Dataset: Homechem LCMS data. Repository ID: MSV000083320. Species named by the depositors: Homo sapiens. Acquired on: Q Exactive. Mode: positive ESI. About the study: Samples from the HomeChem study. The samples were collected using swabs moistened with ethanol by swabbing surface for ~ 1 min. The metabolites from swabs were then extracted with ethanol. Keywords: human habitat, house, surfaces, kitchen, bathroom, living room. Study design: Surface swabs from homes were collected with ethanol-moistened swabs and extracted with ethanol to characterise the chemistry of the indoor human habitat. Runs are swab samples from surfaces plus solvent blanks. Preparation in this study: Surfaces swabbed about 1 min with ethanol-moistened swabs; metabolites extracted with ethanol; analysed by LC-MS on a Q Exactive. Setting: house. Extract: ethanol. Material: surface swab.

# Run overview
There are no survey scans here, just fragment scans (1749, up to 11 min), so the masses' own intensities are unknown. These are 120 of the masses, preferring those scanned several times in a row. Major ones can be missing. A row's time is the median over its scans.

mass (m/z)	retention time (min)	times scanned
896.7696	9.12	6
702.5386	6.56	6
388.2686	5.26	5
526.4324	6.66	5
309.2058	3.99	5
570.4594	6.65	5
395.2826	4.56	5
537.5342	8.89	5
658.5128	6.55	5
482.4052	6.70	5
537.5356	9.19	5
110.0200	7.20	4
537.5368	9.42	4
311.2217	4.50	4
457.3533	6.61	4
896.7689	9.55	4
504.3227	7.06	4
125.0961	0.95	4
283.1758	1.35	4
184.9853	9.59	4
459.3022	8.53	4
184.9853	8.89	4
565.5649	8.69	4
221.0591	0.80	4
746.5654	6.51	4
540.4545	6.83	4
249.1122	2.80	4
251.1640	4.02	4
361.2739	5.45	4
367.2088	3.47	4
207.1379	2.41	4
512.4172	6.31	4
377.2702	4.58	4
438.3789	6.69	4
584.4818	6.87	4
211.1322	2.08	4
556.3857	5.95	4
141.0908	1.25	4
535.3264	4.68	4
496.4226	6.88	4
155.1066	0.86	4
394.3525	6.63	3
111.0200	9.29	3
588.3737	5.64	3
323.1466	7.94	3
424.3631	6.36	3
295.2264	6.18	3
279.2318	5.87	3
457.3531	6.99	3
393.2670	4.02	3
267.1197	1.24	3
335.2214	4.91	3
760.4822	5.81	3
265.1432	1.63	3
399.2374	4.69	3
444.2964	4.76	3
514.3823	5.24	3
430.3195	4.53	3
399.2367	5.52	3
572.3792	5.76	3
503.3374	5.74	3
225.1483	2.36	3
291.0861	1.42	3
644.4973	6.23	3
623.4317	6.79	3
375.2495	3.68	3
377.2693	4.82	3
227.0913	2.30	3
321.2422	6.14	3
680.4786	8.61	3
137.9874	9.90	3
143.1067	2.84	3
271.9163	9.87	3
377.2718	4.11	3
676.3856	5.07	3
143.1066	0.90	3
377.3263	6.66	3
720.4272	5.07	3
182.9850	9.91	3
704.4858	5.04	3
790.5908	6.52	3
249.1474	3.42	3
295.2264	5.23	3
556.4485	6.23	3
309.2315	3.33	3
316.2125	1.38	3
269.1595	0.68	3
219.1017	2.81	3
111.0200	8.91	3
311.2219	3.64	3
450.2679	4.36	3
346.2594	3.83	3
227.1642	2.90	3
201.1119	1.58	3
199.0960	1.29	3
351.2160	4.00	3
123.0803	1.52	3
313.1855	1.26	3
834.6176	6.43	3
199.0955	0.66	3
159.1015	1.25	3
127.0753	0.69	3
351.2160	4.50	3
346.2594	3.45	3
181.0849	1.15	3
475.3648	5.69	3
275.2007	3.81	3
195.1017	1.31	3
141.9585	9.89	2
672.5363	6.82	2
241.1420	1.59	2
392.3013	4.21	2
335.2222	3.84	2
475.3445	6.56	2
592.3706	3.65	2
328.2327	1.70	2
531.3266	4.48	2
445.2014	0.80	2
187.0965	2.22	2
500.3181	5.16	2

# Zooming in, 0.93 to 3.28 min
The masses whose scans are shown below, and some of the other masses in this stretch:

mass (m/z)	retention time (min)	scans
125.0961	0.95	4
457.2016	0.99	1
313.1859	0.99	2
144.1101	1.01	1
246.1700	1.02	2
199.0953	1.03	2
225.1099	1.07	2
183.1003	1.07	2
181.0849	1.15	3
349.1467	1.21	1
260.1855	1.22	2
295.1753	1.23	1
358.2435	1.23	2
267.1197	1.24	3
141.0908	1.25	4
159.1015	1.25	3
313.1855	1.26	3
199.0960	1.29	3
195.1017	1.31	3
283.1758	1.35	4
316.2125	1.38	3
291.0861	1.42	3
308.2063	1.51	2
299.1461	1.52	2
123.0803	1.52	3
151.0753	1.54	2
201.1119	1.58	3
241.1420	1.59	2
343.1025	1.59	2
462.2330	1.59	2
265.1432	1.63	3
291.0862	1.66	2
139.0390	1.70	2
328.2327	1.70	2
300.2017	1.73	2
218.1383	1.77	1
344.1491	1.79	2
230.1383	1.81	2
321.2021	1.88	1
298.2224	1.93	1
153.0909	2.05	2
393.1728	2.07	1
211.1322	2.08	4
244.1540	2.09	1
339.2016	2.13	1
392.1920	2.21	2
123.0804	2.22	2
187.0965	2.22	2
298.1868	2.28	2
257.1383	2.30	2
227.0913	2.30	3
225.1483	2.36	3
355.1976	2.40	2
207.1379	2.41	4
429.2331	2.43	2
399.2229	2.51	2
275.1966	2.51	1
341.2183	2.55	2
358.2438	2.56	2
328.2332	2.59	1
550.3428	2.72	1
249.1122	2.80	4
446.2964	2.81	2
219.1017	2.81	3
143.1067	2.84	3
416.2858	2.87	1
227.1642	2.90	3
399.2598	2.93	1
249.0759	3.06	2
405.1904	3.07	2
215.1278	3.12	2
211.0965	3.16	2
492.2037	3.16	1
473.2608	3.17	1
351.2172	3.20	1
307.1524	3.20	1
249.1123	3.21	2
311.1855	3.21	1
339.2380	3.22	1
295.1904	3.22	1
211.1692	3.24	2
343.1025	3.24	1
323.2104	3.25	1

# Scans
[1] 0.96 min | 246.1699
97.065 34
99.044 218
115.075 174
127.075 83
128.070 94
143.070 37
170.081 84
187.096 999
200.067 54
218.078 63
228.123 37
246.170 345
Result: Likely formula C12H24NO4 ([M]+, ion C12H24NO4+). Likely class: Organonitrogen compounds.
Annotated peaks:
  99.044: C5H7O2+
  115.075: C6H11O2+
  127.075: C7H11O2+
  128.070: C6H10NO2+
  187.096: C9H15O4+
  246.170: C12H24NO4+ precursor

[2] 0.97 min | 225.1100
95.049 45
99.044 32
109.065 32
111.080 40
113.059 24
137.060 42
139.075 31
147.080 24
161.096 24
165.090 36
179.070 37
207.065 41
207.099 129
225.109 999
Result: Tentative composition C10H18NaO4+. This scan alone may not settle the call.
Annotated peaks:
  95.049: C6H7O+
  99.044: C5H7O2+
  109.065: C7H9O+
  111.080: C7H11O+
  113.059: C6H9O2+
  137.060: C8H9O2+
  139.075: C8H11O2+
  147.080: C10H11O+
  165.090: C10H13O2+
  207.099: C10H16NaO3+
  225.109: C10H18NaO4+ precursor

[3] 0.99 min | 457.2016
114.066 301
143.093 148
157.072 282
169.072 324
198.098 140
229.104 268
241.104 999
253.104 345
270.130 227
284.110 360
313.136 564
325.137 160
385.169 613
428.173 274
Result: No confident formula. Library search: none.

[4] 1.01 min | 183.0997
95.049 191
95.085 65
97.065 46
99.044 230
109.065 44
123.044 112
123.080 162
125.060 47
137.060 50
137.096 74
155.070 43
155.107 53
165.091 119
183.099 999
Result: By mass alone: 155.070 C8H11O3+, 95.085 C7H11+. No confident formula. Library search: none.

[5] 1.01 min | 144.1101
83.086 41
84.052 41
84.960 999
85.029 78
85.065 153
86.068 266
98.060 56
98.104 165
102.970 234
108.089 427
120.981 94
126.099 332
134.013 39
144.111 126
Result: Ion formula C8H15O2+; adduct and structure open. The selected precursor is its M+1 isotope peak.

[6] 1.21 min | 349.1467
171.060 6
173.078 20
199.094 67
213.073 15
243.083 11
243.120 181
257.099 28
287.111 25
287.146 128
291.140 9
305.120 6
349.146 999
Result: Likely formula C13H26O9 ([M+Na]+, ion C13H26NaO9+).
Annotated peaks:
  173.078: C6H14NaO4+
  199.094: C8H16NaO4+
  213.073: C8H14NaO5+
  243.083: C9H16NaO6+
  243.120: C10H20NaO5+
  257.099: C10H18NaO6+
  287.111: C11H20NaO7+
  287.146: C12H24NaO6+
  291.140: C11H24NaO7+
  349.146: C13H26NaO9+ precursor
Structure candidates for C13H26O9 [M+Na]+, most likely first:
  O=C(O)OCCOCCOCCOCCOCCOCCO 0.16
  other 0.84

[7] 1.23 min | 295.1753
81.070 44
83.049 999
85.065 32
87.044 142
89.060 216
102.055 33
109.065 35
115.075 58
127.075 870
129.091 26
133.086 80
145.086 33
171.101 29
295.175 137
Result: Likely formula C13H26O7 ([M+H]+, ion C13H27O7+).
Annotated peaks:
  81.070: C6H9+
  83.049: C5H7O+
  87.044: C4H7O2+
  89.060: C4H9O2+
  115.075: C6H11O2+
  127.075: C7H11O2+
  133.086: C6H13O3+
  295.175: C13H27O7+ precursor

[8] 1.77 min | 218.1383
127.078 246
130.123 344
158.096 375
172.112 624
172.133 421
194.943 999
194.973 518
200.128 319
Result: Tentative composition C10H20NO4+.

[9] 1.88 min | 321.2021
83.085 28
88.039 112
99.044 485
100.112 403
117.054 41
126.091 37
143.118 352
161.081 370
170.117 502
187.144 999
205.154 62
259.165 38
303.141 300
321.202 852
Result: Likely formula C14H28N2O6 ([M+H]+, ion C14H29N2O6+).
Annotated peaks:
  88.039: C3H6NO2+
  99.044: C5H7O2+
  100.112: C6H14N+
  117.054: C5H9O3+
  143.118: C7H15N2O+
  161.081: C7H13O4+
  170.117: C9H16NO2+
  187.144: C9H19N2O2+
  205.154: C9H21N2O3+
  321.202: C14H29N2O6+ precursor

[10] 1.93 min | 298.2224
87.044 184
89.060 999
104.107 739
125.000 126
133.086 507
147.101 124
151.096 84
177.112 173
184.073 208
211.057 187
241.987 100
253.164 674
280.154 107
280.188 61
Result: Ion formula C13H32NO6+; adduct and structure open.
Annotated peaks:
  87.044: C4H7O2+
  89.060: C4H9O2+
  133.086: C6H13O3+
  147.101: C7H15O3+
  151.096: C6H15O4+
  253.164: C11H25O6+

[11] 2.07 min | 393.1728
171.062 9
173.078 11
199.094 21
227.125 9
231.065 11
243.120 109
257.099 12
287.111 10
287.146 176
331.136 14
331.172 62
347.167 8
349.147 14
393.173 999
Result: Likely formula C15H30O10 ([M+Na]+, ion C15H30NaO10+).
Annotated peaks:
  171.062: C6H12NaO4+
  173.078: C6H14NaO4+
  199.094: C8H16NaO4+
  227.125: C10H20NaO4+
  243.120: C10H20NaO5+
  257.099: C10H18NaO6+
  287.146: C12H24NaO6+
  331.136: C13H24NaO8+
  331.172: C14H28NaO7+
  347.167: C14H28NaO8+
  393.173: C15H30NaO10+ precursor
Structure candidates for C15H30O10 [M+Na]+, most likely first:
  O=C(O)OCCOCCOCCOCCOCCOCCOCCO 0.11
  O=C(O)C(O)COCCOCCOCCOCCOCCOCCO (in silico) 0.07
  other 0.82

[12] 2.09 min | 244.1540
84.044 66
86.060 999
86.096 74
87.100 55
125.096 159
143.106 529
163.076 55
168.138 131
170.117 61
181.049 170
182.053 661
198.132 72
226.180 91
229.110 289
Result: Ion formula C12H22NO4+; adduct and structure open. Another ion of the same compound would help confirm this.
Annotated peaks:
  84.044: C4H6NO+
  86.060: C4H8NO+
  86.096: C5H12N+
  143.106: C8H15O2+
  163.076: C10H11O2+
  168.138: C10H18NO+
  170.117: C9H16NO2+

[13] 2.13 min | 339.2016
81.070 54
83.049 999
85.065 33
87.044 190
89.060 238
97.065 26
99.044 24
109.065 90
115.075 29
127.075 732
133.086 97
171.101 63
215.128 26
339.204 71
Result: Likely formula C15H30O8 ([M+H]+, ion C15H31O8+).
Annotated peaks:
  81.070: C6H9+
  83.049: C5H7O+
  87.044: C4H7O2+
  89.060: C4H9O2+
  109.065: C7H9O+
  127.075: C7H11O2+
  133.086: C6H13O3+
  171.101: C9H15O3+
  339.204: C15H31O8+ precursor

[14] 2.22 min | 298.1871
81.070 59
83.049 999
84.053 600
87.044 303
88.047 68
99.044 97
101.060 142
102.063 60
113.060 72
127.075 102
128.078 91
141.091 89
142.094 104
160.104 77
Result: Tentative composition C12H28NO7+. This scan alone may not settle the call.
Annotated peaks:
  81.070: C6H9+
  83.049: C5H7O+
  87.044: C4H7O2+
  99.044: C5H7O2+
  101.060: C5H9O2+
  113.060: C6H9O2+
  127.075: C7H11O2+
  141.091: C8H13O2+
Structure candidates for C12H24O7 [M+NH4]+, most likely first:
  O=CCOCCOCCOCCOCCOCCO 0.12
  other 0.88

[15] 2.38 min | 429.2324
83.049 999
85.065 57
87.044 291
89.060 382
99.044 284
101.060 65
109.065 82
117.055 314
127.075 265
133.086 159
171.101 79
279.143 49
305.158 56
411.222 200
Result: Likely formula C18H36O11 ([M+H]+, ion C18H37O11+).
Annotated peaks:
  83.049: C5H7O+
  85.065: C5H9O+
  87.044: C4H7O2+
  89.060: C4H9O2+
  99.044: C5H7O2+
  101.060: C5H9O2+
  109.065: C7H9O+
  117.055: C5H9O3+
  127.075: C7H11O2+
  133.086: C6H13O3+
  171.101: C9H15O3+
  279.143: C12H23O7+
  411.222: C18H35O10+

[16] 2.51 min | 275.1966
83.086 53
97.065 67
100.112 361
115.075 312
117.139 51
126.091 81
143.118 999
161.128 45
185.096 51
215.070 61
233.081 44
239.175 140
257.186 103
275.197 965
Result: Likely formula C13H26N2O4 ([M+H]+, ion C13H27N2O4+).
Annotated peaks:
  83.086: C6H11+
  97.065: C6H9O+
  100.112: C6H14N+
  115.075: C6H11O2+
  117.139: C6H17N2+
  126.091: C7H12NO+
  143.118: C7H15N2O+
  161.128: C7H17N2O2+
  239.175: C13H23N2O2+
  257.186: C13H25N2O3+
  275.197: C13H27N2O4+ precursor

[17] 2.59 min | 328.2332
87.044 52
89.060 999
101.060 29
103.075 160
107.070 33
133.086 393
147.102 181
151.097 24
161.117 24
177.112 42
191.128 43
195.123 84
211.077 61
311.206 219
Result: Likely formula C14H30O7 ([M+NH4]+, ion C14H34NO7+).
Annotated peaks:
  87.044: C4H7O2+
  89.060: C4H9O2+
  103.075: C5H11O2+
  133.086: C6H13O3+
  147.102: C7H15O3+
  177.112: C8H17O4+
  195.123: C8H19O5+
  311.206: C14H31O7+
Structure candidates for C14H30O7 [M+NH4]+, most likely first:
  OCCCOCCOCCOCCOCCOCCCO 0.10
  OCCCOCCCOCCOCCOCCOCCO (in silico) 0.05
  CC(O)COC(C)COCCOCCOCCOCCO (in silico) 0.04
  other 0.81

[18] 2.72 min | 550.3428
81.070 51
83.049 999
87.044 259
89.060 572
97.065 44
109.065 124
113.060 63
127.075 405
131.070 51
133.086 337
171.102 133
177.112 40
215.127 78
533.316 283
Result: Likely formula C23H48O13 ([M+NH4]+, ion C23H52NO13+).
Annotated peaks:
  81.070: C6H9+
  83.049: C5H7O+
  87.044: C4H7O2+
  89.060: C4H9O2+
  97.065: C6H9O+
  109.065: C7H9O+
  113.060: C6H9O2+
  127.075: C7H11O2+
  131.070: C6H11O3+
  133.086: C6H13O3+
  171.102: C9H15O3+
  215.127: C11H19O4+
  533.316: C23H49O13+
Structure candidates for C23H48O13 [M+NH4]+, most likely first:
  OCCOCCOCCOCCOCCOCC(O)COCCOCCOCCOCCOCCO (in silico) 0.08
  OCCOCCOCCOCCOCCOCC(O)CC(O)COCCOCCOCCOCCO (in silico) 0.06
  other 0.86

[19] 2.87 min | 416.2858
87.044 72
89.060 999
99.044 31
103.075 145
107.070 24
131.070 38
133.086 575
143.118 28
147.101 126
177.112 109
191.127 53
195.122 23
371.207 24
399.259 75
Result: Likely formula C18H38O9 ([M+NH4]+, ion C18H42NO9+).
Annotated peaks:
  87.044: C4H7O2+
  89.060: C4H9O2+
  103.075: C5H11O2+
  133.086: C6H13O3+
  147.101: C7H15O3+
  177.112: C8H17O4+
  191.127: C9H19O4+
  399.259: C18H39O9+
Structure candidates for C18H38O9 [M+NH4]+, most likely first:
  CC(O)COC(C)COCCOCCOCCOCCOCCOCCO (in silico) 0.13
  COCCOCCOCCOCCOCCOCCOCCOCCCO 0.05
  COCCOCCOCCOCCOCCOCCOCCOCCOC 0.05
  CC(CO)OCC(C)OCCOCCOCCOCCOCCOCCO (in silico) 0.03
  other 0.74

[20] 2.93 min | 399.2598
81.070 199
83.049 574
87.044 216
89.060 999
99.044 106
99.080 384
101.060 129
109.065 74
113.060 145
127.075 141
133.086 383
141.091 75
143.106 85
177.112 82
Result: Appears at about the same time as scan 19, and together they fit one molecule, C18H38O9, as [M+NH4]+ there and [M+H]+ here. Without that clue: Candidate ion formulas, none certain: C18H39O9+ 0.52. Top candidate: [M+H]+ of C18H38O9. Under C18H39O9+: fragments: 177.112 C8H17O4+, 143.106 C8H15O2+, 141.091 C8H13O2+, 133.086 C6H13O3+, 127.075 C7H11O2+, 113.060 C6H9O2+, 109.065 C7H9O+, 101.060 C5H9O2+, 99.080 C6H11O+, 99.044 C5H7O2+, 89.060 C4H9O2+, 87.044 C4H7O2+, 83.049 C5H7O+, 81.070 C6H9+. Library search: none.

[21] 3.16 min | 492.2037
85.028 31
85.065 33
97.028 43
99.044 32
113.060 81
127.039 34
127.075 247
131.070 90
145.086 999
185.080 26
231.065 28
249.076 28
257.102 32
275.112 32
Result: Candidate ion formulas, none certain: C28H30NO7+ 0.14. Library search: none.

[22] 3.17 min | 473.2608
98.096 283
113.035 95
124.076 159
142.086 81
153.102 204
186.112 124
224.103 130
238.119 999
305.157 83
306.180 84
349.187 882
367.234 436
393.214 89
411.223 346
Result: Likely formula C21H36N4O8 ([M+H]+, ion C21H37N4O8+).
Annotated peaks:
  98.096: C6H12N+
  113.035: C4H5N2O2+
  124.076: C7H10NO+
  142.086: C7H12NO2+
  153.102: C8H13N2O+
  186.112: C9H16NO3+
  224.103: C10H14N3O3+
  238.119: C11H16N3O3+
  306.180: C16H24N3O3+
  349.187: C16H29O8+
  393.214: C19H29N4O5+
  411.223: C19H31N4O6+

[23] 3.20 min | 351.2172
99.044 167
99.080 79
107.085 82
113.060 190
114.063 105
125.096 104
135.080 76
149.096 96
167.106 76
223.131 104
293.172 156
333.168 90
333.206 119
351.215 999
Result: Ion formula C20H31O5+; adduct and structure open. This scan alone may not settle the call.
Annotated peaks:
  99.044: C5H7O2+
  99.080: C6H11O+
  107.085: C8H11+
  113.060: C6H9O2+
  135.080: C9H11O+
  149.096: C10H13O+
  167.106: C10H15O2+
  223.131: C13H19O3+
  333.206: C20H29O4+
  351.215: C20H31O5+ precursor

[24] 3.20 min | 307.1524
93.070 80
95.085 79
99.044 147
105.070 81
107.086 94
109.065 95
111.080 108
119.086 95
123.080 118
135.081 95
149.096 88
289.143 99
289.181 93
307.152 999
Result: Likely formula C15H24O5 ([M+Na]+, ion C15H24NaO5+).
Annotated peaks:
  93.070: C7H9+
  95.085: C7H11+
  99.044: C5H7O2+
  105.070: C8H9+
  107.086: C8H11+
  109.065: C7H9O+
  111.080: C7H11O+
  119.086: C9H11+
  123.080: C8H11O+
  135.081: C9H11O+
  149.096: C10H13O+
  307.152: C15H24NaO5+ precursor

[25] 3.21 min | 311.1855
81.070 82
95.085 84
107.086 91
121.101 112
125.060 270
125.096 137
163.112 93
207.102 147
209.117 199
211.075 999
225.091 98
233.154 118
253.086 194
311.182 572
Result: Probably not a sample metabolite as such: calcium adduct ion, CaC11H31N2O5+.

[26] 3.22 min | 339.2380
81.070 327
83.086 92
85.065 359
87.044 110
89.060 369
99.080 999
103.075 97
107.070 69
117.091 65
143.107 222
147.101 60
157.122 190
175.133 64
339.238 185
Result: Likely formula C16H34O7 ([M+H]+, ion C16H35O7+). This scan alone may not settle the call.
Annotated peaks:
  81.070: C6H9+
  83.086: C6H11+
  85.065: C5H9O+
  87.044: C4H7O2+
  89.060: C4H9O2+
  99.080: C6H11O+
  103.075: C5H11O2+
  107.070: C4H11O3+
  117.091: C6H13O2+
  143.107: C8H15O2+
  147.101: C7H15O3+
  157.122: C9H17O2+
  175.133: C9H19O3+
  339.238: C16H35O7+ precursor

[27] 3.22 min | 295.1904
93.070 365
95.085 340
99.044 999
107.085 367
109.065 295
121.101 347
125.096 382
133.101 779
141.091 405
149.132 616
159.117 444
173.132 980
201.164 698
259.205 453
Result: Likely formula C17H26O4 ([M+H]+, ion C17H27O4+).
Annotated peaks:
  93.070: C7H9+
  95.085: C7H11+
  99.044: C5H7O2+
  107.085: C8H11+
  109.065: C7H9O+
  121.101: C9H13+
  133.101: C10H13+
  141.091: C8H13O2+
  149.132: C11H17+
  159.117: C12H15+
  173.132: C13H17+
  201.164: C15H21+

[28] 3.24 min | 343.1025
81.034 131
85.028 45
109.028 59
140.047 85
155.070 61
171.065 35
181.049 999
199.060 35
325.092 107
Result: Tentatively COc1cc(C(=O)OCC2OC(O)C(O)C(O)C2O)cc(OC)c1O or a related isomer (C15H20O10, [M+H-H2O]+).
Annotated peaks:
  81.034: C5H5O+
  85.028: C4H5O2+
  109.028: C6H5O2+
  155.070: C8H11O3+
  181.049: C9H9O4+
  325.092: C15H17O8+

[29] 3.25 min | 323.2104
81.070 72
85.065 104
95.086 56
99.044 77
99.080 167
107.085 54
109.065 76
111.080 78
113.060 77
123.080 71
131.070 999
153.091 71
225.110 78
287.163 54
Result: By mass alone: 107.085 C8H11+, 95.086 C7H11+, 85.065 C5H9O+, 81.070 C6H9+. No confident formula. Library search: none.

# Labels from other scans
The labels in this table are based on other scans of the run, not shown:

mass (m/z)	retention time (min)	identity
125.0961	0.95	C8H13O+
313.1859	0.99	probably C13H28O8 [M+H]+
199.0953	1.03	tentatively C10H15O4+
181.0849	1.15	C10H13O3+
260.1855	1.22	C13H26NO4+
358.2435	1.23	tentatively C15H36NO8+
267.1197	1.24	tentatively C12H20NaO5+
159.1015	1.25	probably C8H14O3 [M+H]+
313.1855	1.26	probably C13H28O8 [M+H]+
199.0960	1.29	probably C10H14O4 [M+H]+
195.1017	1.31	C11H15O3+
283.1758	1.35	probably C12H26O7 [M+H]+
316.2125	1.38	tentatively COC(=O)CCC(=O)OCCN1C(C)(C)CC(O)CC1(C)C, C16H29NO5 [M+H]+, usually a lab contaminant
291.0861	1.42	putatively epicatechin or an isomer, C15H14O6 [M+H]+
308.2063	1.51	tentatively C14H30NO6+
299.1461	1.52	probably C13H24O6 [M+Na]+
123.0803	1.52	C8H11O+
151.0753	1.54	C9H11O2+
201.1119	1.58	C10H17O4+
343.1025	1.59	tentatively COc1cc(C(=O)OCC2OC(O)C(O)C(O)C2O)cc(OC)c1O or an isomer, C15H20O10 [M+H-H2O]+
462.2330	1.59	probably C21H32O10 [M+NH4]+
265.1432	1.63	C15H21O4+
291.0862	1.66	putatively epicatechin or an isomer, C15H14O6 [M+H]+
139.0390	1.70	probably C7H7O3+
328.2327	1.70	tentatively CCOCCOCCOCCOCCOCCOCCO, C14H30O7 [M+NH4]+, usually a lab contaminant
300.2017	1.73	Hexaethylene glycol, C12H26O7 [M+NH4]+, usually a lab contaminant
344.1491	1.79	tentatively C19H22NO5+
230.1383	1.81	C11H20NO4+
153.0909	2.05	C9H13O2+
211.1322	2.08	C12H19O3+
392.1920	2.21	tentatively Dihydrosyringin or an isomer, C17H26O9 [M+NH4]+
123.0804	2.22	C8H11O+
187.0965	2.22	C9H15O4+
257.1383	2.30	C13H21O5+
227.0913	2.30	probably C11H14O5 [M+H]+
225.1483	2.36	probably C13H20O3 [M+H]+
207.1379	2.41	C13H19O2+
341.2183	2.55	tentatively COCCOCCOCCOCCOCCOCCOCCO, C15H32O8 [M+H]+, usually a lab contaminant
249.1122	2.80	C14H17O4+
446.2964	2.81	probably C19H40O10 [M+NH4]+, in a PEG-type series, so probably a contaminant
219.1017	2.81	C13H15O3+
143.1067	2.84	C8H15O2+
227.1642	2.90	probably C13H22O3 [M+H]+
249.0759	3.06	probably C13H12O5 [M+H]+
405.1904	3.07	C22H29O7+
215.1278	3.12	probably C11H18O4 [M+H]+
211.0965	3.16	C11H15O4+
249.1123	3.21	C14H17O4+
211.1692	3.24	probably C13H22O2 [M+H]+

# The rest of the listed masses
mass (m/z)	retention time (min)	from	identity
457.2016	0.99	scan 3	unassigned
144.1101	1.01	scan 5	perhaps an isotope peak of C8H15O2+
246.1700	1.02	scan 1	probably C12H24NO4 [M]+
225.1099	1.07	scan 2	tentatively C10H18NaO4+
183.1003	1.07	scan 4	unassigned
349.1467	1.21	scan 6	probably C13H26O9 [M+Na]+
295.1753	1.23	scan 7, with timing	probably [M+H-H2O]+ of the molecule that gives 313.1855 (C13H28O8)
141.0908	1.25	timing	probably [M+H-H2O]+ of the molecule that gives 159.1015 (C8H14O3)
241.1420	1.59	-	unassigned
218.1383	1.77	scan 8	tentatively C10H20NO4+
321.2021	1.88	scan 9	probably C14H28N2O6 [M+H]+
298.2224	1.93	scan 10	C13H32NO6+
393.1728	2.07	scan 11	probably C15H30O10 [M+Na]+
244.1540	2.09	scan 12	probably C12H22NO4+
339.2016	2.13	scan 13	probably C15H30O8 [M+H]+
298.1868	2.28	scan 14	tentatively C12H28NO7+
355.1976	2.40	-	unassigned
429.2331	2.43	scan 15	probably C18H36O11 [M+H]+
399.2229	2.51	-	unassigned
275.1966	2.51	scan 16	probably C13H26N2O4 [M+H]+
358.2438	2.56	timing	probably [M+NH4]+ of the molecule that gives 341.2183 (tentatively COCCOCCOCCOCCOCCOCCOCCO), usually a lab contaminant
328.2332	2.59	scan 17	probably C14H30O7 [M+NH4]+
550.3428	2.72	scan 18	probably C23H48O13 [M+NH4]+
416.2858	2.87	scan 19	probably C18H38O9 [M+NH4]+
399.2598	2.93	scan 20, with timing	probably [M+H]+ of the molecule that gives 416.2858 (C18H38O9)
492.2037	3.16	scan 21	unassigned
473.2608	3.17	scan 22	probably C21H36N4O8 [M+H]+
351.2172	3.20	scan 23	probably C20H31O5+
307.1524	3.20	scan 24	probably C15H24O5 [M+Na]+
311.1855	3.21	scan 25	probably a calcium adduct ion
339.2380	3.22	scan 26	probably C16H34O7 [M+H]+
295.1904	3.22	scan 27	probably C17H26O4 [M+H]+
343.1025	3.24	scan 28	tentatively COc1cc(C(=O)OCC2OC(O)C(O)C(O)C2O)cc(OC)c1O or an isomer, C15H20O10 [M+H-H2O]+
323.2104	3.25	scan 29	unassigned

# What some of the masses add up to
- At 1.25 min, 2 masses probably come from one molecule, C8H14O3: 159.1015 [M+H]+ and 141.0908 [M+H-H2O]+.
- At 1.26 min, 2 masses probably come from one molecule, C13H28O8: 313.1855 [M+H]+ and 295.1753 [M+H-H2O]+.
- At 2.55 min, 2 masses probably come from one molecule, tentatively COCCOCCOCCOCCOCCOCCOCCO (C15H32O8), usually a lab contaminant: 341.2183 [M+H]+ and 358.2438 [M+NH4]+.
- At 2.87 min, 2 masses probably come from one molecule, C18H38O9: 416.2858 [M+NH4]+ and 399.2598 [M+H]+.